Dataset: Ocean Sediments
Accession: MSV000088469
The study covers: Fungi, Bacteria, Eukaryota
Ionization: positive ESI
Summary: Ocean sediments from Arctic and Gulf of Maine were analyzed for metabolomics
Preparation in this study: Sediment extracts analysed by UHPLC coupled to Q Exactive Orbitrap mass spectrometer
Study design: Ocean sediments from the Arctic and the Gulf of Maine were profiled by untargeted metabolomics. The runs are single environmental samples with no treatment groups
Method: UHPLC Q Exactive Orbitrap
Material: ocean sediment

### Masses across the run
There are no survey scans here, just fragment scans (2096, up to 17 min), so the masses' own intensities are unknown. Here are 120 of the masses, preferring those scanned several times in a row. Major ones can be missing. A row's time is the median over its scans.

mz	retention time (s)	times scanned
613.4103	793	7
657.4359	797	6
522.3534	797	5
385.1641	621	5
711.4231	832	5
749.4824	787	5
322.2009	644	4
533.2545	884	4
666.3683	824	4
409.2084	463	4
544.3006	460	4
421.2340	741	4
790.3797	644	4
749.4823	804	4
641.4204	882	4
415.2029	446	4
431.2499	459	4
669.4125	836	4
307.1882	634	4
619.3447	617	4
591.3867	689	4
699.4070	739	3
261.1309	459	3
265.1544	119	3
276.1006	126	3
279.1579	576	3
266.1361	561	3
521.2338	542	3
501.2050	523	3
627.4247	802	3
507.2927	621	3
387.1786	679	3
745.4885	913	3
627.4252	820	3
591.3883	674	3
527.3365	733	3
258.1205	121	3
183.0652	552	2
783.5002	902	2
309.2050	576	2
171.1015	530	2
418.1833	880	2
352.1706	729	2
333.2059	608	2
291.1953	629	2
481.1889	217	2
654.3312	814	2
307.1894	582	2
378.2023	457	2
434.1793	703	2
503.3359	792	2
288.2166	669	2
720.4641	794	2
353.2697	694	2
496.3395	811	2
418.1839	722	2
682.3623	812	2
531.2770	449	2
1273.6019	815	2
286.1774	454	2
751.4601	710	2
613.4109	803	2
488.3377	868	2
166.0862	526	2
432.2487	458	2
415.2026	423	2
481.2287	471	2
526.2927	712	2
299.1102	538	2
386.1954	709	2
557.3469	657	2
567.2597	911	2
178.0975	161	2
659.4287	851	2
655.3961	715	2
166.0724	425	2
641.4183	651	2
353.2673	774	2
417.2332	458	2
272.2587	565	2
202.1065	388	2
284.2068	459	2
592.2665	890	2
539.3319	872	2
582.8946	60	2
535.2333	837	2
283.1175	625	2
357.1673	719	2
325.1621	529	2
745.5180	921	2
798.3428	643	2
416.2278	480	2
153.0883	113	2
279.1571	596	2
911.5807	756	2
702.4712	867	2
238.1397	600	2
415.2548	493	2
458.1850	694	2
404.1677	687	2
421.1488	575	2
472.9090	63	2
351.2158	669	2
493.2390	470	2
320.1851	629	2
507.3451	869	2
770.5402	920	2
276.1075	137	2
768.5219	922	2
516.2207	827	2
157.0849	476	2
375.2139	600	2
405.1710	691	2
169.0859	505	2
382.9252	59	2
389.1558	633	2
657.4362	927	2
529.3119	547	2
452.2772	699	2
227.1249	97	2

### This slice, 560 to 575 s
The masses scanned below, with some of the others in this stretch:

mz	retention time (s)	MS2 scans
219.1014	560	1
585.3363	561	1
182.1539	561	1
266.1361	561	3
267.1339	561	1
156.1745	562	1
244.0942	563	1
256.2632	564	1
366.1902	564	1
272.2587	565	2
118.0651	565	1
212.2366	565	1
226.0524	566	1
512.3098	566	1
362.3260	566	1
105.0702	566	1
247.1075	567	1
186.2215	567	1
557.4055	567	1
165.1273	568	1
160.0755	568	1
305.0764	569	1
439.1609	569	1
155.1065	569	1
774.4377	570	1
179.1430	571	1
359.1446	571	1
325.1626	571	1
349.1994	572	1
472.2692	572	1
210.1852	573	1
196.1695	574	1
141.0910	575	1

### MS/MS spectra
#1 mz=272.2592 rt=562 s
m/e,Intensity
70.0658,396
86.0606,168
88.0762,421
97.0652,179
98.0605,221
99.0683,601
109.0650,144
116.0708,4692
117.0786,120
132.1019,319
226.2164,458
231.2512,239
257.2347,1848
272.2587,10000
Composition C16H34NO2+; not identified further. Estimated probability 0.98.
Structure candidates for C16H33NO2 [M+H]+, most likely first: delmopinol, CCCC(CCC)CCCC1COCCN1CCO (0.35); other (0.65)
Peak formulas, by exact mass: 272.2587: precursor; 226.2164: C14H28NO+ (C2H6O lost); 132.1019: C6H14NO2+; 116.0708: C5H10NO2+; 98.0605: C5H8NO+; 88.0762: C4H10NO+; 70.0658: C4H8N+

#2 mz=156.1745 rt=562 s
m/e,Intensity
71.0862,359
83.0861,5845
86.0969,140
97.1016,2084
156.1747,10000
Composition C10H22N+; not identified further. Estimated probability 1.00.
Peak formulas, by exact mass: 156.1747: precursor; 97.1016: C7H13+ (C3H9N lost); 83.0861: C6H11+ (C4H11N lost); 71.0862: C5H11+ (C5H11N lost)

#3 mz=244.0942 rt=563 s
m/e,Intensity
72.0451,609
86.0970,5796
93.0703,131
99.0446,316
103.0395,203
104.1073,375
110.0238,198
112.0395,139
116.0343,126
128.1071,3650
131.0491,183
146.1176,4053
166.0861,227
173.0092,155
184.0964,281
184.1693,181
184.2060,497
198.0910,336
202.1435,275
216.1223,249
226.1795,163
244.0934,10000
Losses from the precursor: H3PO4 to 146.1176. Formula candidates: C7H19NO6P+ 0.80. If right, neutral C7H18NO6P, [M+H]+. Under C7H19NO6P+: peaks explained: 146.1176 C7H16NO2+, 128.1071 C7H14NO+, 104.1073 C5H14NO+, 99.0446 C5H7O2+, 86.0970 C5H12N+, 72.0451 C3H6NO+.

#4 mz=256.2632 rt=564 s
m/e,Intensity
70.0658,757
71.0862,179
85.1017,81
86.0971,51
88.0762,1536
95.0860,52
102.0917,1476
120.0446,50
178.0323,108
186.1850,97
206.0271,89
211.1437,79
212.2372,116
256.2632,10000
[M+H]+ of C16H33NO; a weak lead is 4-Dodecylmorpholine, CCCCCCCCCCCCN1CCOCC1 or something close to it. Estimated probability 0.57. Class: Organonitrogen compounds.
Peak formulas, by exact mass: 256.2632: precursor; 212.2372: C14H30N+ (C2H4O lost); 186.1850: C11H24NO+ (C5H10 lost); 102.0917: C5H12NO+; 88.0762: C4H10NO+; 85.1017: C6H13+; 71.0862: C5H11+; 70.0658: C4H8N+

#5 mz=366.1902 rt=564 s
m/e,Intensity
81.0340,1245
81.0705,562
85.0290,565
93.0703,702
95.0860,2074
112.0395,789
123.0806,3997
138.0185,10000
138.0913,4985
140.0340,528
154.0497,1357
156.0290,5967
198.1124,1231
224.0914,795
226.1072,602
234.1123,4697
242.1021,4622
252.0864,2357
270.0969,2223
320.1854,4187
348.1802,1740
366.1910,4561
[M+H]+ of C19H27NO6; a weak lead is Harzianic acid, CCCC=CC=CC(O)=C1C(=O)C(CC(O)(C(=O)O)C(C)C)N(C)C1=O or something close to it. Estimated probability 0.51.
Structure candidates for C19H27NO6 [M+H]+, most likely first: Harzianic acid, CCCC=CC=CC(O)=C1C(=O)C(CC(O)(C(=O)O)C(C)C)N(C)C1=O (0.27); other (0.73)
Peak formulas, by exact mass: 366.1910: precursor; 348.1802: C19H26NO5+ (H2O lost); 320.1854: C18H26NO4+ (CH2O2 lost); 270.0969: C12H16NO6+ (C7H12 lost); 252.0864: C12H14NO5+; 242.1021: C11H16NO5+; 234.1123: C13H16NO3+; 226.1072: C11H16NO4+; 224.0914: C11H14NO4+; 198.1124: C10H16NO3+; 156.0290: C6H6NO4+; 154.0497: C7H8NO3+; 140.0340: C6H6NO3+; 138.0913: C8H12NO+; 138.0185: C6H4NO3+; 123.0806: C8H11O+; 112.0395: C5H6NO2+; 95.0860: C7H11+; 93.0703: C7H9+; 85.0290: C4H5O2+; 81.0705: C6H9+; 81.0340: C5H5O+

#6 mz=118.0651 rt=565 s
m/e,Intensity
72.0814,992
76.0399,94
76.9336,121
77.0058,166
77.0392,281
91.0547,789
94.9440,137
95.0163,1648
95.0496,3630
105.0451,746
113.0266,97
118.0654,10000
Best ion formula, uncertain: C8H8N+. Possibly formed in the source.

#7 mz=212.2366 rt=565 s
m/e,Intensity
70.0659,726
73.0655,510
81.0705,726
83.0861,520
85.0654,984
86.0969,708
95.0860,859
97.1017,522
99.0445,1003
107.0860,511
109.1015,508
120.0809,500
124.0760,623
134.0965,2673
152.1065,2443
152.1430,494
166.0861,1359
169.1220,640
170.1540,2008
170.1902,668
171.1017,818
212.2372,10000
Losses from the precursor: C3H6 to 170.1902. By mass alone: 170.1902 C11H24N+, 97.1017 C7H13+, 86.0969 C5H12N+, 83.0861 C6H11+.

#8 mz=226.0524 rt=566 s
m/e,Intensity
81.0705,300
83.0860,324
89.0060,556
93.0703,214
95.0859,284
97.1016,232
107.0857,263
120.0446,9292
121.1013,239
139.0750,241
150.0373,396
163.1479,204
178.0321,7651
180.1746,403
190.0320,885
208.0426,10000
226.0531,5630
C10H12NO3S+; most likely C10H11NO3S as [M+H]+. No structure assigned. Estimated probability 0.95.
Structure candidates for C10H11NO3S [M+H]+, most likely first: OCC1N=C(c2ccccc2O)SC1O (in silico) (0.05); Oc1ccccc1C1=NC(C(O)O)CS1 (in silico) (0.04); OCC1(O)CSC(c2ccccc2O)=N1 (in silico) (0.03); other (0.88)
Peak formulas, by exact mass: 226.0531: precursor; 208.0426: C10H10NO2S+ (H2O lost); 190.0320: C10H8NOS+ (2 H2O lost); 178.0321: C9H8NOS+ (CH4O2 lost); 120.0446: C7H6NO+; 89.0060: C3H5OS+

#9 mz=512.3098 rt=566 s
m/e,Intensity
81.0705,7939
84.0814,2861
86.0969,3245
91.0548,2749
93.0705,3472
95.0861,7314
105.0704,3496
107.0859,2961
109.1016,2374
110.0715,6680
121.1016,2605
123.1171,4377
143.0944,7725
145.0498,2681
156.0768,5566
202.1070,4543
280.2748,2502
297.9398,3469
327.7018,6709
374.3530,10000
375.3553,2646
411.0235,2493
By mass alone: 156.0768 C6H10N3O2+, 145.0498 C6H9O4+, 123.1171 C9H15+, 121.1016 C9H13+, 110.0715 C5H8N3+, 109.1016 C8H13+, 107.0859 C8H11+, 105.0704 C8H9+, 95.0861 C7H11+, 93.0705 C7H9+, 91.0548 C7H7+, 86.0969 C5H12N+, 84.0814 C5H10N+, 81.0705 C6H9+.

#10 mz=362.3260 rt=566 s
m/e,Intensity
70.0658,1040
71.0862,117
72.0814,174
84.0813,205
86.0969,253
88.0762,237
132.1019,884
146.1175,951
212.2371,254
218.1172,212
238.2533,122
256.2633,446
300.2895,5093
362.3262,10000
[M+H]+ of C20H43NO4; a weak lead is CCCCCCCCCCCCN(CCOCCO)CCOCCO or something close to it. Estimated probability 0.64.
Peak formulas, by exact mass: 362.3262: precursor; 300.2895: C18H38NO2+ (C2H6O2 lost); 256.2633: C16H34NO+; 212.2371: C14H30N+; 146.1175: C7H16NO2+; 132.1019: C6H14NO2+; 88.0762: C4H10NO+; 86.0969: C5H12N+; 84.0813: C5H10N+; 70.0658: C4H8N+

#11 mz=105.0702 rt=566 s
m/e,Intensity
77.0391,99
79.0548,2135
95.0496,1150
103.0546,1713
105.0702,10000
Composition C8H9+; not identified further.

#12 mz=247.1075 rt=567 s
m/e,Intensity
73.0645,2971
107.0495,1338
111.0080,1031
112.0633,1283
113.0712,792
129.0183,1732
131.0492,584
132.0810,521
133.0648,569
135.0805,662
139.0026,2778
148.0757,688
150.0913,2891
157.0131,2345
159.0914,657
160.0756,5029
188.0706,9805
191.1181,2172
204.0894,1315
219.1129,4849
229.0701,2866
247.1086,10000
Composition C13H15N2O3+; not identified further. Estimated probability 0.96.
Peak formulas, by exact mass: 247.1086: precursor; 219.1129: C12H15N2O2+ (CO lost); 204.0894: C11H12N2O2+•; 191.1181: C11H15N2O+ (C2O2 lost); 188.0706: C11H10NO2+ (C2H5NO lost); 160.0756: C10H10NO+ (C3H5NO2 lost); 159.0914: C10H11N2+ (C3H4O3 lost); 150.0913: C9H12NO+ (C4H3NO2 lost); 148.0757: C9H10NO+ (C4H5NO2 lost); 135.0805: C9H11O+; 133.0648: C9H9O+; 132.0810: C9H10N+; 131.0492: C9H7O+; 113.0712: C5H9N2O+; 111.0080: C5H3O3+; 107.0495: C7H7O+; 73.0645: C4H9O+

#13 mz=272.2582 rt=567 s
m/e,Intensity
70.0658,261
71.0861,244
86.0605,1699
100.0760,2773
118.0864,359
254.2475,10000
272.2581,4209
C16H34NO2+; most likely C16H33NO2 as [M+H]+. No structure assigned. Estimated probability 0.80.
Structure candidates for C16H33NO2 [M+H]+, most likely first: CCCCCCCCCCCCN1CCOC(O)C1 (in silico) (0.11); other (0.89)
Peak formulas, by exact mass: 272.2581: precursor; 254.2475: C16H32NO+ (H2O lost); 100.0760: C5H10NO+; 86.0605: C4H8NO+

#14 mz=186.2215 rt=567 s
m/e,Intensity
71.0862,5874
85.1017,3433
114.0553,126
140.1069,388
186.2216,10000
Composition C12H28N+; not identified further. Estimated probability 1.00.
Peak formulas, by exact mass: 186.2216: precursor; 85.1017: C6H13+; 71.0862: C5H11+

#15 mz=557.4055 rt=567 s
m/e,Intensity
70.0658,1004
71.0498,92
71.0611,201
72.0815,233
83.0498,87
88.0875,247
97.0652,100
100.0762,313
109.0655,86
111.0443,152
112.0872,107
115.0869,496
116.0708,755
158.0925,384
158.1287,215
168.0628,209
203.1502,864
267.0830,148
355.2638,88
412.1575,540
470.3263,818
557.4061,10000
C32H53N4O4+; most likely C32H52N4O4 as [M+H]+. No structure assigned. Estimated probability 0.75.
Peak formulas, by exact mass: 557.4061: precursor; 355.2638: C24H35O2+; 203.1502: C8H19N4O2+; 158.1287: C7H16N3O+; 158.0925: C6H12N3O2+; 116.0708: C5H10NO2+; 115.0869: C5H11N2O+; 112.0872: C5H10N3+; 111.0443: C6H7O2+; 109.0655: C7H9O+; 100.0762: C5H10NO+; 97.0652: C6H9O+; 88.0875: C3H10N3+; 83.0498: C5H7O+; 72.0815: C4H10N+; 71.0611: C3H7N2+; 71.0498: C4H7O+; 70.0658: C4H8N+

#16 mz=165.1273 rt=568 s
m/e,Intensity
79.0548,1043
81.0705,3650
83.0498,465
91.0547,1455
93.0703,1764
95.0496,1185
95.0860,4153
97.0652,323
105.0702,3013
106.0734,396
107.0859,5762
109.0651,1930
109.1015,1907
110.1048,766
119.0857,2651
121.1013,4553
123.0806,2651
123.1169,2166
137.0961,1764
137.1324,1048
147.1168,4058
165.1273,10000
Composition C11H17O+; not identified further. Estimated probability 1.00.
Peak formulas, by exact mass: 165.1273: precursor; 147.1168: C11H15+ (H2O lost); 137.1324: C10H17+ (CO lost); 137.0961: C9H13O+ (C2H4 lost); 123.1169: C9H15+ (C2H2O lost); 123.0806: C8H11O+ (C3H6 lost); 121.1013: C9H13+ (C2H4O lost); 119.0857: C9H11+ (C2H6O lost); 109.1015: C8H13+ (C3H4O lost); 109.0651: C7H9O+ (C4H8 lost); 107.0859: C8H11+ (C3H6O lost); 105.0702: C8H9+ (C3H8O lost); 97.0652: C6H9O+ (C5H8 lost); 95.0860: C7H11+ (C4H6O lost); 95.0496: C6H7O+ (C5H10 lost); 93.0703: C7H9+ (C4H8O lost); 91.0547: C7H7+ (C4H10O lost); 83.0498: C5H7O+ (C6H10 lost); 81.0705: C6H9+ (C5H8O lost); 79.0548: C6H7+ (C5H10O lost)

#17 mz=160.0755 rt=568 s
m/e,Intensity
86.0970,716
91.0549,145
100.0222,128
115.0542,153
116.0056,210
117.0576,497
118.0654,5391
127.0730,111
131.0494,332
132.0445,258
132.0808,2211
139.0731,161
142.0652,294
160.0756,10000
Composition C10H10NO+; not identified further. Estimated probability 1.00.
Peak formulas, by exact mass: 160.0756: precursor; 142.0652: C10H8N+ (H2O lost); 132.0808: C9H10N+ (CO lost); 132.0445: C8H6NO+ (C2H4 lost); 131.0494: C9H7O+ (CH3N lost); 118.0654: C8H8N+ (C2H2O lost)

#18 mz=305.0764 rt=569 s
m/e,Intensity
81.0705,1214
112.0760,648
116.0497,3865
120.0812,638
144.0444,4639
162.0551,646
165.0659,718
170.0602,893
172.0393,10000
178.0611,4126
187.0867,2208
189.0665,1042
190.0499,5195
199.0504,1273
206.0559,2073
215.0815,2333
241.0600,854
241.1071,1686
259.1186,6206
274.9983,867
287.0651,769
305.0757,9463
C14H13N2O6+; most likely C14H12N2O6 as [M+H]+. No structure assigned. Estimated probability 0.92.
Structure candidates for C14H12N2O6 [M+H]+, most likely first: 2-(2-oxo-1,2-dihydroquinoline-4-carboxamido)succinic acid, O=C(O)CC(NC(=O)c1cc(O)nc2ccccc12)C(=O)O (0.29); other (0.71)
Peak formulas, by exact mass: 305.0757: precursor; 215.0815: C12H11N2O2+ (C2H2O4 lost); 199.0504: C11H7N2O2+; 190.0499: C10H8NO3+; 189.0665: C10H9N2O2+; 187.0867: C11H11N2O+; 172.0393: C10H6NO2+; 170.0602: C11H8NO+; 165.0659: C8H9N2O2+; 162.0551: C9H8NO2+; 144.0444: C9H6NO+; 120.0812: C8H10N+; 116.0497: C8H6N+; 81.0705: C6H9+

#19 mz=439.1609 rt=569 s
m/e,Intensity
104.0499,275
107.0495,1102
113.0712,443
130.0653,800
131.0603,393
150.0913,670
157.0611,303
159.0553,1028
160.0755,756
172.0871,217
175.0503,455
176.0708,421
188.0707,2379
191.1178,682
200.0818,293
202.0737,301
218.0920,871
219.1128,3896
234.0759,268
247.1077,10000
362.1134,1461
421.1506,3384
[M+H]+ of C22H22N4O6; a weak lead is O-thaxtomin A, CN1C(=O)C(O)(Cc2ccccc2O)N(C)C(=O)C1Cc1c[nH]c2cccc([N+](=O)[O-])c12 or something close to it. Estimated probability 0.51.
Peak formulas, by exact mass: 421.1506: C22H21N4O5+ (H2O lost); 362.1134: C20H16N3O4+ (C2H7NO2 lost); 247.1077: C13H15N2O3+; 219.1128: C12H15N2O2+; 218.0920: C11H12N3O2+; 191.1178: C11H15N2O+; 188.0707: C11H10NO2+; 176.0708: C10H10NO2+; 175.0503: C9H7N2O2+; 160.0755: C10H10NO+; 159.0553: C9H7N2O+; 150.0913: C9H12NO+; 130.0653: C9H8N+; 113.0712: C5H9N2O+; 107.0495: C7H7O+

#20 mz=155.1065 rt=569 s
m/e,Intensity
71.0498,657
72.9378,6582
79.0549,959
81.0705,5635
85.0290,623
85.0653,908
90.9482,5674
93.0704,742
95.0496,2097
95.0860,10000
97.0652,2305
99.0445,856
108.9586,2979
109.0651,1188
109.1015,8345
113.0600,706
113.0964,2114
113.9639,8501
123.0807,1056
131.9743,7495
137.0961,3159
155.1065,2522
C9H15O2+; most likely C9H14O2 as [M+H]+. No structure assigned. Estimated probability 0.83.
Structure candidates for C9H14O2 [M+H]+, most likely first: 4-Oxo-2-nonenal, CCCCCC(=O)C=CC=O (0.10); 5-pentyl-3H-furan-2-one, CCCCCC1=CCC(=O)O1 (0.10); 2-propan-2-ylcyclohexane-1,4-dione, CC(C)C1CC(=O)CCC1=O (0.03); other (0.77)
Peak formulas, by exact mass: 155.1065: precursor; 137.0961: C9H13O+ (H2O lost); 123.0807: C8H11O+ (CH4O lost); 113.0964: C7H13O+ (C2H2O lost); 113.0600: C6H9O2+ (C3H6 lost); 109.1015: C8H13+ (CH2O2 lost); 109.0651: C7H9O+ (C2H6O lost); 99.0445: C5H7O2+ (C4H8 lost); 97.0652: C6H9O+ (C3H6O lost); 95.0860: C7H11+ (C2H4O2 lost); 95.0496: C6H7O+ (C3H8O lost); 93.0704: C7H9+ (C2H6O2 lost); 85.0653: C5H9O+ (C4H6O lost); 85.0290: C4H5O2+ (C5H10 lost); 81.0705: C6H9+ (C3H6O2 lost); 79.0549: C6H7+ (C3H8O2 lost); 71.0498: C4H7O+ (C5H8O lost)

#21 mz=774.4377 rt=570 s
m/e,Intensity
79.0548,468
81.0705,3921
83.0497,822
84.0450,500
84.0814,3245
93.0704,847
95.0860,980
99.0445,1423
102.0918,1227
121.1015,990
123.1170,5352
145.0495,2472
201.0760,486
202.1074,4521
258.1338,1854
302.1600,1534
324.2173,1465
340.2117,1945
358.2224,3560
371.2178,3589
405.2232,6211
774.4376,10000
By mass alone: 123.1170 C9H15+, 121.1015 C9H13+, 102.0918 C5H12NO+, 99.0445 C5H7O2+, 95.0860 C7H11+, 93.0704 C7H9+, 84.0814 C5H10N+, 84.0450 C4H6NO+, 83.0497 C5H7O+, 81.0705 C6H9+, 79.0548 C6H7+.

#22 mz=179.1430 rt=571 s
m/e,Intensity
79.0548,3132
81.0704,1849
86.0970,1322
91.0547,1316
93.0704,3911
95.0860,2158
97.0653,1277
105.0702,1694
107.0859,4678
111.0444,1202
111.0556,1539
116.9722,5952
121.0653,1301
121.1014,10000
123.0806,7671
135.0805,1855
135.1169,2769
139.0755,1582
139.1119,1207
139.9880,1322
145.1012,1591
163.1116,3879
Losses from the precursor: C4H8 to 123.0806. By mass alone: 163.1116 C11H15O+, 139.1119 C9H15O+, 135.1169 C10H15+, 135.0805 C9H11O+, 123.0806 C8H11O+, 121.1014 C9H13+, 121.0653 C8H9O+, 107.0859 C8H11+, 105.0702 C8H9+, 97.0653 C6H9O+, 95.0860 C7H11+, 93.0704 C7H9+, 91.0547 C7H7+, 81.0704 C6H9+, 79.0548 C6H7+.

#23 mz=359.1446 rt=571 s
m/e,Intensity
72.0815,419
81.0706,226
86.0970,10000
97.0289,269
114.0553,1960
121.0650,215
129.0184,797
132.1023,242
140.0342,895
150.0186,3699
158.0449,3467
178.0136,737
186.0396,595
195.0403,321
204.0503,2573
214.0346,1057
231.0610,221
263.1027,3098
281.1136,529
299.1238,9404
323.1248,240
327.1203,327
C15H23N2O8+; most likely C15H22N2O8 as [M+H]+. No structure assigned. Estimated probability 0.94.
Peak formulas, by exact mass: 299.1238: C13H19N2O6+ (C2H4O2 lost); 281.1136: C13H17N2O5+ (C2H6O3 lost); 263.1027: C13H15N2O4+; 214.0346: C8H8NO6+; 204.0503: C7H10NO6+; 186.0396: C7H8NO5+; 158.0449: C6H8NO4+; 150.0186: C7H4NO3+; 140.0342: C6H6NO3+; 129.0184: C5H5O4+; 114.0553: C5H8NO2+; 86.0970: C5H12N+; 72.0815: C4H10N+

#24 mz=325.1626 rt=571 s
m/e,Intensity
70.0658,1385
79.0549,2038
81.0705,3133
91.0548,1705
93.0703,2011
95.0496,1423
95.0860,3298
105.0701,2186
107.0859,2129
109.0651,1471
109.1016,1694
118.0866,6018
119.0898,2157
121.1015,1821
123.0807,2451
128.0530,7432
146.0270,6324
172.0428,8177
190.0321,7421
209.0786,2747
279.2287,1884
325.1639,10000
By mass alone: 123.0807 C8H11O+, 121.1015 C9H13+, 118.0866 C5H12NO2+, 109.1016 C8H13+, 109.0651 C7H9O+, 107.0859 C8H11+, 105.0701 C8H9+, 95.0860 C7H11+, 95.0496 C6H7O+, 93.0703 C7H9+, 91.0548 C7H7+, 81.0705 C6H9+, 79.0549 C6H7+, 70.0658 C4H8N+.

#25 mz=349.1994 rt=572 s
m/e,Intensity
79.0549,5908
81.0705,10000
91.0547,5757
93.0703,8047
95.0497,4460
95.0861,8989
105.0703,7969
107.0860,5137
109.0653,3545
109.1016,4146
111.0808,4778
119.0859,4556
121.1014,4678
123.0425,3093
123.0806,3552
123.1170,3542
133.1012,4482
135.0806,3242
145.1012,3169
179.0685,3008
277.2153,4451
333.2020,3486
By mass alone: 145.1012 C11H13+, 135.0806 C9H11O+, 133.1012 C10H13+, 123.1170 C9H15+, 123.0806 C8H11O+, 121.1014 C9H13+, 119.0859 C9H11+, 111.0808 C7H11O+, 109.1016 C8H13+, 109.0653 C7H9O+, 107.0860 C8H11+, 105.0703 C8H9+, 95.0861 C7H11+, 95.0497 C6H7O+, 93.0703 C7H9+, 91.0547 C7H7+, 81.0705 C6H9+, 79.0549 C6H7+.

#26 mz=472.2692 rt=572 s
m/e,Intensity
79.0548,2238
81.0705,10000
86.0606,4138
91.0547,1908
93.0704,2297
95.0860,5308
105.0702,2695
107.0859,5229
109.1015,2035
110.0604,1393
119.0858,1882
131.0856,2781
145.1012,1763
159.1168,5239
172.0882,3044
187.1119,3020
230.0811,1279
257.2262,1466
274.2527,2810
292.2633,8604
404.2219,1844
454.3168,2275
Best ion formula, uncertain: C27H38NO6+. Estimated probability 0.78.
Peak formulas, by exact mass: 404.2219: C26H30NO3+; 292.2633: C19H34NO+; 274.2527: C19H32N+; 257.2262: C19H29+; 230.0811: C13H12NO3+; 187.1119: C13H15O+; 172.0882: C12H12O+•; 159.1168: C12H15+; 145.1012: C11H13+; 131.0856: C10H11+; 119.0858: C9H11+; 110.0604: C6H8NO+; 109.1015: C8H13+; 107.0859: C8H11+; 105.0702: C8H9+; 95.0860: C7H11+; 93.0704: C7H9+; 91.0547: C7H7+; 86.0606: C4H8NO+; 81.0705: C6H9+; 79.0548: C6H7+

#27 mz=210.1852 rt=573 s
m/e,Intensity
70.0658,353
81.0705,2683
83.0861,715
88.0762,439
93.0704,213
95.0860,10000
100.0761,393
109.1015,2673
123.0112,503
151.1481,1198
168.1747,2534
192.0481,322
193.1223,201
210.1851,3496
Composition C13H24NO+; not identified further. Estimated probability 1.00.
Peak formulas, by exact mass: 210.1851: precursor; 168.1747: C11H22N+ (C2H2O lost); 151.1481: C11H19+ (C2H5NO lost); 109.1015: C8H13+; 95.0860: C7H11+; 88.0762: C4H10NO+; 83.0861: C6H11+; 81.0705: C6H9+

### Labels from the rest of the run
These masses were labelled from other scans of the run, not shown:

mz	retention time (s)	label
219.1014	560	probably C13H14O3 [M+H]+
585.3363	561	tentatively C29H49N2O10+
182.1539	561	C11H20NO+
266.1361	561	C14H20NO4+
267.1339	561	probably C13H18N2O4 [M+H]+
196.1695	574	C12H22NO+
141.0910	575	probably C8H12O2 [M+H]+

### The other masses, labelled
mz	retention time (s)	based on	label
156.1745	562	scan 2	C10H22N+
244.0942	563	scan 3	unknown
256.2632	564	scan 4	tentatively 4-Dodecylmorpholine or an isomer, C16H33NO [M+H]+, usually a lab contaminant
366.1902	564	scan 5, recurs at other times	tentatively Harzianic acid or an isomer, C19H27NO6 [M+H]+ (perhaps background, or a peak's tail)
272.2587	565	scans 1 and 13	probably C16H33NO2 [M+H]+
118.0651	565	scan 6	tentatively C8H8N+
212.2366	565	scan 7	unknown
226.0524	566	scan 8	probably C10H11NO3S [M+H]+
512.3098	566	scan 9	unknown
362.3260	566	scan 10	tentatively CCCCCCCCCCCCN(CCOCCO)CCOCCO or an isomer, C20H43NO4 [M+H]+, usually a lab contaminant
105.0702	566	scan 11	probably C8H9+
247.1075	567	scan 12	C13H15N2O3+
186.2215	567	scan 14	C12H28N+
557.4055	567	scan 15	probably C32H52N4O4 [M+H]+
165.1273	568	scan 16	C11H17O+
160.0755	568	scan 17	C10H10NO+
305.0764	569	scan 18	probably C14H12N2O6 [M+H]+
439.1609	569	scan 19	tentatively O-thaxtomin A or an isomer, C22H22N4O6 [M+H]+
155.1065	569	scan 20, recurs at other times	probably C9H14O2 [M+H]+ (perhaps background, or a peak's tail)
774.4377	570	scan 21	unknown
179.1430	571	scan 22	unknown
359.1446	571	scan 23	probably C15H22N2O8 [M+H]+
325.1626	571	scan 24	unknown
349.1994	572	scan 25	unknown
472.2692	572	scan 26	tentatively C27H38NO6+
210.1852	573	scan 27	C13H24NO+